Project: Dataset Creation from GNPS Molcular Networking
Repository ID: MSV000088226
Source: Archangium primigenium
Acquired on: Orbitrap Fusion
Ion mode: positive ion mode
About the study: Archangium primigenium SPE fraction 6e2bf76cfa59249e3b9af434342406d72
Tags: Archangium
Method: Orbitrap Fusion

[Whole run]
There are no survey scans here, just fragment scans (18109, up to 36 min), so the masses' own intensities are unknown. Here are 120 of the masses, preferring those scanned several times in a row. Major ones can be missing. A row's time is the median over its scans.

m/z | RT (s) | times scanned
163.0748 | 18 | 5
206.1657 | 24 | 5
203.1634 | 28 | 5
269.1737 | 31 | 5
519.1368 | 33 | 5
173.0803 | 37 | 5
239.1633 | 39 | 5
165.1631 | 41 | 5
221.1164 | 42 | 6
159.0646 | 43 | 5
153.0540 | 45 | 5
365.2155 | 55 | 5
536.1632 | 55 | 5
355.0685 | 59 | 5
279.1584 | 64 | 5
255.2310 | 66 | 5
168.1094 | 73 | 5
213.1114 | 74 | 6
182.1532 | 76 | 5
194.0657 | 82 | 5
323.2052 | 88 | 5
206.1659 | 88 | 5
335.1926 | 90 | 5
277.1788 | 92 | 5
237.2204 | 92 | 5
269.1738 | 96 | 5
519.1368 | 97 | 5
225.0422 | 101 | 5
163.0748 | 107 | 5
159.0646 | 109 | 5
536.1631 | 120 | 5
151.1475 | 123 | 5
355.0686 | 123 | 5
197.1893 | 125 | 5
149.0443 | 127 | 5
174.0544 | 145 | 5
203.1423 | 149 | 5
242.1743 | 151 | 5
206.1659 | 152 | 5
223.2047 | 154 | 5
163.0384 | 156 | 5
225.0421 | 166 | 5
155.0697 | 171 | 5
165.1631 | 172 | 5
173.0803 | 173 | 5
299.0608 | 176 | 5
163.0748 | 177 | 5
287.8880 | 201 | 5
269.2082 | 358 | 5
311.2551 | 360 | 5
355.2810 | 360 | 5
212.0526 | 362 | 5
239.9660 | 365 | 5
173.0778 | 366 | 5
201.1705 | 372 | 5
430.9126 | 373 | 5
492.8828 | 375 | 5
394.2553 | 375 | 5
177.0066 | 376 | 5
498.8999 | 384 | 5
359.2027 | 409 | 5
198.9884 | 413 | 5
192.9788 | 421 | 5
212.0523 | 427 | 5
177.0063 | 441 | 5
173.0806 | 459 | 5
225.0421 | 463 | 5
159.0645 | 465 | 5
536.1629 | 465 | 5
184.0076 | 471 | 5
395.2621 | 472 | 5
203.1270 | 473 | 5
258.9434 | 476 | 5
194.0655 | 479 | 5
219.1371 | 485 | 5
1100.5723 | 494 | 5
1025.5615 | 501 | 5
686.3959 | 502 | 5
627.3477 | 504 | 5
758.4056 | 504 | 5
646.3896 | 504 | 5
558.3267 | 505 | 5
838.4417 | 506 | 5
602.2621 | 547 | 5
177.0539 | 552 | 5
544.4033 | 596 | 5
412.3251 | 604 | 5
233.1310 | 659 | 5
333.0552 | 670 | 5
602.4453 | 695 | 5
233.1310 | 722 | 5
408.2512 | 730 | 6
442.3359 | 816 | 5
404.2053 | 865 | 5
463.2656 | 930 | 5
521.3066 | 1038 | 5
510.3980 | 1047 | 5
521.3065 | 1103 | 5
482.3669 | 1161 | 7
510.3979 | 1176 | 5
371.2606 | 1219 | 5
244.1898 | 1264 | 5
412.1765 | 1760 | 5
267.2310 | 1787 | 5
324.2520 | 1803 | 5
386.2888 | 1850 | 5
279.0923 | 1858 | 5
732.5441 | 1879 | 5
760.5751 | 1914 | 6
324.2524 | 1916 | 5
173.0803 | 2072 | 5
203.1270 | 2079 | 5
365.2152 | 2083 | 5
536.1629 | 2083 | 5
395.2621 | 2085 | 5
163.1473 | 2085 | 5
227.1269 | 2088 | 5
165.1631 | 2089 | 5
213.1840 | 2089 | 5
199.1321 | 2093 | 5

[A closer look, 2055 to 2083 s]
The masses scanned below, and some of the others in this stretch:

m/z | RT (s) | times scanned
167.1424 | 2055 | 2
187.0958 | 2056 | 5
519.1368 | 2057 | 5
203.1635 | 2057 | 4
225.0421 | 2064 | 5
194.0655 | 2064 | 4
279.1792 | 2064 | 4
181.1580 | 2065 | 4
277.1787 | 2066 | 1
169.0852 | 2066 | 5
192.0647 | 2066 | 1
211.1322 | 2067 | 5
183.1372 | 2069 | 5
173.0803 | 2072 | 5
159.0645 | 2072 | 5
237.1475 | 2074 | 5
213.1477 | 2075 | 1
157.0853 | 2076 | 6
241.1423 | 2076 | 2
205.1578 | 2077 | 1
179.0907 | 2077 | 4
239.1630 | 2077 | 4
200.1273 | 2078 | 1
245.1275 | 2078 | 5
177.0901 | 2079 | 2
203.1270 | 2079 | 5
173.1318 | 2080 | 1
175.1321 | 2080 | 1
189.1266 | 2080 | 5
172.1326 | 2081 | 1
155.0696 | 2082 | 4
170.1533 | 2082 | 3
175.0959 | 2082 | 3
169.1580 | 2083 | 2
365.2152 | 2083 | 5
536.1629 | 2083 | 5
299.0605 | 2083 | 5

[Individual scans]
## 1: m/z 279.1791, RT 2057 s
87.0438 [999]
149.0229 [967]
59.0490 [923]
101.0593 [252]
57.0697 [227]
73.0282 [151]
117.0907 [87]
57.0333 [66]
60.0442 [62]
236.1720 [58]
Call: The ion is C13H27O6+. Confidence 0.91.
Annotated peaks: 57.0333 C3H5O+ | 57.0697 C4H9+ | 59.0490 C3H7O+ | 73.0282 C3H5O2+ | 87.0438 C4H7O2+ | 101.0593 C5H9O2+ | 117.0907 C6H13O2+

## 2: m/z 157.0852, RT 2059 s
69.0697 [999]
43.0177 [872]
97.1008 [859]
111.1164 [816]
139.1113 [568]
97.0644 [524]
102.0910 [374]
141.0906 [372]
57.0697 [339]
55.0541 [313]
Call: C8H13O3+; most likely C8H12O3 as [M+H]+. No structure assigned. Confidence 0.71.
Annotated peaks: 43.0177 C2H3O+ | 55.0541 C4H7+ | 57.0697 C4H9+ | 69.0697 C5H9+ | 97.0644 C6H9O+

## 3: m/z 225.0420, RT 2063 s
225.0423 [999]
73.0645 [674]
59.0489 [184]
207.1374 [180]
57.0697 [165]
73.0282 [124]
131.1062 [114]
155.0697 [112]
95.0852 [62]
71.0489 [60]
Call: Candidate ion formulas, none certain: C7H13O6S+, score 0.76. If right, neutral C7H12O6S, [M+H]+. Under C7H13O6S+: fragments: 95.0852 C7H11+, 73.0645 C4H9O+, 73.0282 C3H5O2+, 71.0489 C4H7O+, 59.0489 C3H7O+, 57.0697 C4H9+.

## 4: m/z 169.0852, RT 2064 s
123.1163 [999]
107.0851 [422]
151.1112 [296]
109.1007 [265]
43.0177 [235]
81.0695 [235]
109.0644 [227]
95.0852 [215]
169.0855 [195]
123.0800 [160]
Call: C9H13O3+; most likely C9H12O3 as [M+H]+. No structure assigned. Confidence 0.75.
Annotated peaks: 43.0177 C2H3O+ | 81.0695 C6H9+ | 95.0852 C7H11+ | 107.0851 C8H11+ | 109.0644 C7H9O+ | 123.0800 C8H11O+ | 169.0855 precursor

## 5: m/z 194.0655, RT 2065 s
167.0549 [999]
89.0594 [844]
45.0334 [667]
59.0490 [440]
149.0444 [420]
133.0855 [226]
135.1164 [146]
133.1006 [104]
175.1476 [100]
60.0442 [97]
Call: Probably not a sample metabolite as such: magnesium adduct ion, MgC8H12NO3+. Confidence 0.85.

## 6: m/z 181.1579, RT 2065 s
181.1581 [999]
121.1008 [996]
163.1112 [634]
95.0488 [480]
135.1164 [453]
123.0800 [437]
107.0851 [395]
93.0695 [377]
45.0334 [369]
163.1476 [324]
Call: C12H21O+; most likely C12H20O as [M+H]+. No structure assigned. Confidence 0.78.
Annotated peaks: 45.0334 C2H5O+ | 93.0695 C7H9+ | 95.0488 C6H7O+ | 107.0851 C8H11+ | 121.1008 C9H13+ | 123.0800 C8H11O+ | 135.1164 C10H15+ | 163.1476 C12H19+ | 181.1581 precursor

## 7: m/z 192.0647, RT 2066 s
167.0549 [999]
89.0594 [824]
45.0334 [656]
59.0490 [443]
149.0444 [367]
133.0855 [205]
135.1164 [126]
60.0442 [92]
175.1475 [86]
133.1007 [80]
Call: Fragments with one fitting formula: 149.0444 C5H9O5+, 89.0594 C4H9O2+, 60.0442 C2H6NO+, 59.0490 C3H7O+, 45.0334 C2H5O+. Commonly read as 89.0594 (polyethylene glycol unit), though other structures fit.

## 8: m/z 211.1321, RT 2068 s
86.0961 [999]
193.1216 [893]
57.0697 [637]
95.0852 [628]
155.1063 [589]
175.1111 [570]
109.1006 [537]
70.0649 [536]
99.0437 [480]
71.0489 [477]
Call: Precursor loses H2O to 193.1216, 2 H2O to 175.1111. Fragments with one fitting formula: 155.1063 C9H15O2+, 109.1006 C8H13+, 99.0437 C5H7O2+, 95.0852 C7H11+, 86.0961 C5H12N+, 71.0489 C4H7O+, 57.0697 C4H9+. Commonly read as 86.0961 (leucine or isoleucine immonium), though other structures fit.

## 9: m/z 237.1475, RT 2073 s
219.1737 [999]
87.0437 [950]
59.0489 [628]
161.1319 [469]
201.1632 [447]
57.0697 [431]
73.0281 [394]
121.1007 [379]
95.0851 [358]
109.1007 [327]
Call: C14H21O3+; most likely C14H20O3 as [M+H]+. No structure assigned. Confidence 0.96.
Annotated peaks: 57.0697 C4H9+ | 59.0489 C3H7O+ | 73.0281 C3H5O2+ | 87.0437 C4H7O2+ | 95.0851 C7H11+ | 109.1007 C8H13+ | 121.1007 C9H13+ | 161.1319 C12H17+

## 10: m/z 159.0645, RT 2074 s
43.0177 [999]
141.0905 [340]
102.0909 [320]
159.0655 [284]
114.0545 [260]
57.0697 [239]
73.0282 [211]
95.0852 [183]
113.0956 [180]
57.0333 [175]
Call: C7H11O4+; most likely C7H10O4 as [M+H]+. No structure assigned. Confidence 0.87.
Annotated peaks: 43.0177 C2H3O+ | 57.0333 C3H5O+ | 57.0697 C4H9+ | 73.0282 C3H5O2+ | 159.0655 precursor

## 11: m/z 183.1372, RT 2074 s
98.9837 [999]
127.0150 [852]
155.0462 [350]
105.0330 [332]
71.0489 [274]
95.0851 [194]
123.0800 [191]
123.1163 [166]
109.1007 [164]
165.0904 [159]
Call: C11H19O2+; most likely C11H18O2 as [M+H]+. No structure assigned. Much of the strong signal is not assigned to this ion.

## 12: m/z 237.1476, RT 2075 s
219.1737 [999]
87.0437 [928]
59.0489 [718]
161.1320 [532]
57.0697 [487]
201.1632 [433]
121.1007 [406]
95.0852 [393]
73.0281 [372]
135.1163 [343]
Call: C14H21O3+; most likely C14H20O3 as [M+H]+. No structure assigned. Confidence 0.95.
Annotated peaks: 57.0697 C4H9+ | 59.0489 C3H7O+ | 73.0281 C3H5O2+ | 87.0437 C4H7O2+ | 95.0852 C7H11+ | 121.1007 C9H13+ | 135.1163 C10H15+ | 161.1320 C12H17+

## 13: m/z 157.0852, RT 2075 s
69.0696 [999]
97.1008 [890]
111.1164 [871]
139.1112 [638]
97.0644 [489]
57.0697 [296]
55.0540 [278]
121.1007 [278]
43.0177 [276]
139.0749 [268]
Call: C8H13O3+; most likely C8H12O3 as [M+H]+. No structure assigned. Confidence 0.73.
Annotated peaks: 43.0177 C2H3O+ | 55.0540 C4H7+ | 57.0697 C4H9+ | 69.0696 C5H9+ | 97.0644 C6H9O+ | 139.0749 C8H11O2+

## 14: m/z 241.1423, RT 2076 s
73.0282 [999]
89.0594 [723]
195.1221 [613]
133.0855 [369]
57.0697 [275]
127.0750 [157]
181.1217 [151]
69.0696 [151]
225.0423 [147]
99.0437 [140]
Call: C13H21O4+; most likely C13H20O4 as [M+H]+. No structure assigned. Confidence 0.95.
Annotated peaks: 57.0697 C4H9+ | 69.0696 C5H9+ | 73.0282 C3H5O2+ | 89.0594 C4H9O2+ | 99.0437 C5H7O2+ | 127.0750 C7H11O2+ | 181.1217 C11H17O2+

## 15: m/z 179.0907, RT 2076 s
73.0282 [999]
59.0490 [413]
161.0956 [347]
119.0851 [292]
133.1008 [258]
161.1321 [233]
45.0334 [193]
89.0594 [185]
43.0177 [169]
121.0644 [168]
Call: C7H15O5+; most likely C7H14O5 as [M+H]+. No structure assigned. Confidence 0.88.
Annotated peaks: 43.0177 C2H3O+ | 45.0334 C2H5O+ | 59.0490 C3H7O+ | 73.0282 C3H5O2+ | 89.0594 C4H9O2+

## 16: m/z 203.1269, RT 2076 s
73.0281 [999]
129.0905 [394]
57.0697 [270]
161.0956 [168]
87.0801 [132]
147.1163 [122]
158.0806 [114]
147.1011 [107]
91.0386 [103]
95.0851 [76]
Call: C10H19O4+; most likely C10H18O4 as [M+H]+. No structure assigned. Confidence 0.86.
Annotated peaks: 57.0697 C4H9+ | 73.0281 C3H5O2+ | 87.0801 C5H11O+ | 91.0386 C3H7O3+ | 95.0851 C7H11+ | 129.0905 C7H13O2+ | 147.1011 C7H15O3+

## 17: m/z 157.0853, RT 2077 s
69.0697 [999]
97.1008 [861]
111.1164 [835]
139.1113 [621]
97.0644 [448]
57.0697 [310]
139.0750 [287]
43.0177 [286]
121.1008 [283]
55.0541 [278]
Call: C8H13O3+; most likely C8H12O3 as [M+H]+. No structure assigned. Confidence 0.74.
Annotated peaks: 43.0177 C2H3O+ | 55.0541 C4H7+ | 57.0697 C4H9+ | 69.0697 C5H9+ | 97.0644 C6H9O+ | 139.0750 C8H11O2+

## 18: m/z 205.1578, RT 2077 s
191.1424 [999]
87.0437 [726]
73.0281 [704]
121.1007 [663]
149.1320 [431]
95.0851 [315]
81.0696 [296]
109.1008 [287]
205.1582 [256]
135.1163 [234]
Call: The ion is C14H21O+. Confidence 1.00.
Annotated peaks: 81.0696 C6H9+ | 95.0851 C7H11+ | 109.1008 C8H13+ | 121.1007 C9H13+ | 135.1163 C10H15+ | 149.1320 C11H17+ | 191.1424 C13H19O+ | 205.1582 precursor

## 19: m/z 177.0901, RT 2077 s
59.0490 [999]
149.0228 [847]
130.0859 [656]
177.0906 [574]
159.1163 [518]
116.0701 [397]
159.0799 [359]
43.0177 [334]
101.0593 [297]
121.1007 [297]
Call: C11H13O2+; most likely C11H12O2 as [M+H]+. No structure assigned. Confidence 0.78.
Annotated peaks: 43.0177 C2H3O+ | 59.0490 C3H7O+ | 101.0593 C5H9O2+ | 121.1007 C9H13+ | 159.0799 C11H11O+ | 177.0906 precursor

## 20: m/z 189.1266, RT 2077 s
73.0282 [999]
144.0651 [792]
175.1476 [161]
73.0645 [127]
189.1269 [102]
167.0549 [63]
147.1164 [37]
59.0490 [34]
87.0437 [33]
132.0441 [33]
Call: Tentative composition C13H17O+. This spectrum alone may not be enough to confirm it. Much of the strong signal is not assigned to this ion.

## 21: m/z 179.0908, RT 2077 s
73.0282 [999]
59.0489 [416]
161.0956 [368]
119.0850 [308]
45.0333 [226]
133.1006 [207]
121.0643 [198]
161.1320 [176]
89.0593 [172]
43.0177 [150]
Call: C7H15O5+; most likely C7H14O5 as [M+H]+. No structure assigned. Confidence 0.88.
Annotated peaks: 43.0177 C2H3O+ | 45.0333 C2H5O+ | 59.0489 C3H7O+ | 73.0282 C3H5O2+ | 89.0593 C4H9O2+

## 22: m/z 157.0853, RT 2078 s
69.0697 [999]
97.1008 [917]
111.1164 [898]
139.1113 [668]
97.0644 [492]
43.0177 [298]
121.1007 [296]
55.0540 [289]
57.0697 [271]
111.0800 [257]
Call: C8H13O3+; most likely C8H12O3 as [M+H]+. No structure assigned. Confidence 0.74.
Annotated peaks: 43.0177 C2H3O+ | 55.0540 C4H7+ | 57.0697 C4H9+ | 69.0697 C5H9+ | 97.0644 C6H9O+ | 111.0800 C7H11O+

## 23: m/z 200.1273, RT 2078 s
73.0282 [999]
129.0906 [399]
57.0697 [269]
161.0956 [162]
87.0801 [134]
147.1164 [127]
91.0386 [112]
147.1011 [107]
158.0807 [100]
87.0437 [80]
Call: C10H18NO3+; most likely C10H17NO3 as [M+H]+. No structure assigned. Confidence 0.83.
Annotated peaks: 57.0697 C4H9+ | 73.0282 C3H5O2+ | 87.0437 C4H7O2+ | 87.0801 C5H11O+ | 91.0386 C3H7O3+ | 129.0906 C7H13O2+ | 147.1011 C7H15O3+ | 158.0807 C7H12NO3+

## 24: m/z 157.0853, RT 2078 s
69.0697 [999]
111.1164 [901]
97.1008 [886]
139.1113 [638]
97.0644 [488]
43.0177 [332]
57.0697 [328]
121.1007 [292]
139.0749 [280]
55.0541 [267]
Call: C8H13O3+; most likely C8H12O3 as [M+H]+. No structure assigned. Confidence 0.74.
Annotated peaks: 43.0177 C2H3O+ | 55.0541 C4H7+ | 57.0697 C4H9+ | 69.0697 C5H9+ | 97.0644 C6H9O+ | 139.0749 C8H11O2+

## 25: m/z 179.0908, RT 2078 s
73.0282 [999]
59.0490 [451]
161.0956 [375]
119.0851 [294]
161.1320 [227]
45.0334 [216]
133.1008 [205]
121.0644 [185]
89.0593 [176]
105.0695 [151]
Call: C7H15O5+; most likely C7H14O5 as [M+H]+. No structure assigned. Confidence 0.88.
Annotated peaks: 45.0334 C2H5O+ | 59.0490 C3H7O+ | 73.0282 C3H5O2+ | 89.0593 C4H9O2+

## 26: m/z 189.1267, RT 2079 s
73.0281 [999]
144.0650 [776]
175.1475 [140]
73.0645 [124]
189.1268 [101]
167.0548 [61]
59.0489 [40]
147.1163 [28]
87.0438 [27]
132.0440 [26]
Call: Tentative composition C13H17O+. This spectrum alone may not be enough to confirm it. Much of the strong signal is not assigned to this ion.

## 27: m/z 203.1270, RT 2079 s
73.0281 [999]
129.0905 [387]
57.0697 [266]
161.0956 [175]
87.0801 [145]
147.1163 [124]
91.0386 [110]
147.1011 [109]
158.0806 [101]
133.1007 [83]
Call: C10H19O4+; most likely C10H18O4 as [M+H]+. No structure assigned. Confidence 0.86.
Annotated peaks: 57.0697 C4H9+ | 73.0281 C3H5O2+ | 87.0801 C5H11O+ | 91.0386 C3H7O3+ | 129.0905 C7H13O2+ | 147.1011 C7H15O3+

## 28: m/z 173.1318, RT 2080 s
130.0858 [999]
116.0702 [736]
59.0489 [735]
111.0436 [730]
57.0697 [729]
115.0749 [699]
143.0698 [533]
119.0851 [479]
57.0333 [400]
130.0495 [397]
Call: The ion is C13H17+. Another ion of the same compound would help confirm this. Much of the strong signal is not assigned to this ion.

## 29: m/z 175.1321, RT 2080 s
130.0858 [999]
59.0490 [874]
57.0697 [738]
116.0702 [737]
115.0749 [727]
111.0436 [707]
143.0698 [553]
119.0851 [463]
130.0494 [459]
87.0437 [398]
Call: C9H19O3+; most likely C9H18O3 as [M+H]+. No structure assigned.

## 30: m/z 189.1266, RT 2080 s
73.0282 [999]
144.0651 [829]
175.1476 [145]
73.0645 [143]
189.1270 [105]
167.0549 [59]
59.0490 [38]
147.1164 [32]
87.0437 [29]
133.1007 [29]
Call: Tentative composition C13H17O+. This spectrum alone may not be enough to confirm it. Much of the strong signal is not assigned to this ion.

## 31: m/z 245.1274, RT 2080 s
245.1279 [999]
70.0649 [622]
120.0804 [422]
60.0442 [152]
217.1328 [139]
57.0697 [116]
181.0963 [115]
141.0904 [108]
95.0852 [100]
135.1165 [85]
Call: [M+H]+ of C14H16N2O2; probably cyclo(L-Phe-D-Pro), O=C1NC(Cc2ccccc2)C(=O)N2CCCC12 or a near isomer. Confidence 0.79.
Annotated peaks: 57.0697 C4H9+ | 60.0442 C2H6NO+ | 70.0649 C4H8N+ | 95.0852 C7H11+ | 120.0804 C8H10N+ | 135.1165 C10H15+ | 141.0904 C8H13O2+ | 181.0963 C9H13N2O2+ | 217.1328 C13H17N2O+ | 245.1279 precursor

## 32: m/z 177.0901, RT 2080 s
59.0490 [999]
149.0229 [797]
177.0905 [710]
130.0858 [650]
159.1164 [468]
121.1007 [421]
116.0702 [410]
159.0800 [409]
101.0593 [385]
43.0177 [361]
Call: C11H13O2+; most likely C11H12O2 as [M+H]+. No structure assigned. Confidence 0.78.
Annotated peaks: 43.0177 C2H3O+ | 59.0490 C3H7O+ | 101.0593 C5H9O2+ | 121.1007 C9H13+ | 159.0800 C11H11O+ | 177.0905 precursor

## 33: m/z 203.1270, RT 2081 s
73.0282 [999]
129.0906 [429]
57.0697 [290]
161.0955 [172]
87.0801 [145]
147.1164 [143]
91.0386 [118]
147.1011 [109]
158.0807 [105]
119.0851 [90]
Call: C10H19O4+; most likely C10H18O4 as [M+H]+. No structure assigned. Confidence 0.86.
Annotated peaks: 57.0697 C4H9+ | 73.0282 C3H5O2+ | 87.0801 C5H11O+ | 91.0386 C3H7O3+ | 119.0851 C9H11+ | 129.0906 C7H13O2+ | 147.1011 C7H15O3+

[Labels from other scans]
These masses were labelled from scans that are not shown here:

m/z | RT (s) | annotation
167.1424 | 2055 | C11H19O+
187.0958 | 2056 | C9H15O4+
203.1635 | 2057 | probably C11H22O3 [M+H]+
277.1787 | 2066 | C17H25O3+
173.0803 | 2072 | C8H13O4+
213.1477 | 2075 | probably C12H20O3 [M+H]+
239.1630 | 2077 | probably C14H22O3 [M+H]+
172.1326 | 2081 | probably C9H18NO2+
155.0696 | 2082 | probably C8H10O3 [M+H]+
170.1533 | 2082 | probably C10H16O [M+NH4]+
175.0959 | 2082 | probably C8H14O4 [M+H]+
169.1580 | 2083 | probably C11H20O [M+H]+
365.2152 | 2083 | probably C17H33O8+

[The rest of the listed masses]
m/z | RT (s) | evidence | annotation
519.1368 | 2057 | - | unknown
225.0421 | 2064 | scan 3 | unknown
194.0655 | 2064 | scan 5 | probably a magnesium adduct ion
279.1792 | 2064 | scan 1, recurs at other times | C13H27O6+ (perhaps background, or a peak's tail)
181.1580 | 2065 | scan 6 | probably C12H20O [M+H]+
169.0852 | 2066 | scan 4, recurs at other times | probably C9H12O3 [M+H]+ (perhaps background, or a peak's tail)
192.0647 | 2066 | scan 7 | unknown
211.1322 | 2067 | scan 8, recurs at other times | unknown (perhaps background, or a peak's tail)
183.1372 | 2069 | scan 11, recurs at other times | probably C11H18O2 [M+H]+ (the spectrum may be mixed) (perhaps background, or a peak's tail)
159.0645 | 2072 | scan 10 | probably C7H10O4 [M+H]+
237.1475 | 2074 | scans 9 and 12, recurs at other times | probably C14H20O3 [M+H]+ (perhaps background, or a peak's tail)
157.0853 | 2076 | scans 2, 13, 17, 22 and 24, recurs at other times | probably C8H12O3 [M+H]+ (perhaps background, or a peak's tail)
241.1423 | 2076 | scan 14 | probably C13H20O4 [M+H]+
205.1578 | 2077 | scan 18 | C14H21O+
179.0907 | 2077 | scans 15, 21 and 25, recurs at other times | probably C7H14O5 [M+H]+ (perhaps background, or a peak's tail)
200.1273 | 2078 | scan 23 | probably C10H17NO3 [M+H]+
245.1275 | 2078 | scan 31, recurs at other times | likely cyclo(L-Phe-D-Pro) or an isomer, C14H16N2O2 [M+H]+ (perhaps background, or a peak's tail)
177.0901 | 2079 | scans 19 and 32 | probably C11H12O2 [M+H]+
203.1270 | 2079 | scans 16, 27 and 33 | probably C10H18O4 [M+H]+
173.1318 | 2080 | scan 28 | probably C13H17+ (the spectrum may be mixed)
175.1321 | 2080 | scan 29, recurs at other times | probably C9H18O3 [M+H]+ (perhaps background, or a peak's tail)
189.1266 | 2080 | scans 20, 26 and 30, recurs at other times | tentatively C13H17O+ (the spectrum may be mixed) (perhaps background, or a peak's tail)
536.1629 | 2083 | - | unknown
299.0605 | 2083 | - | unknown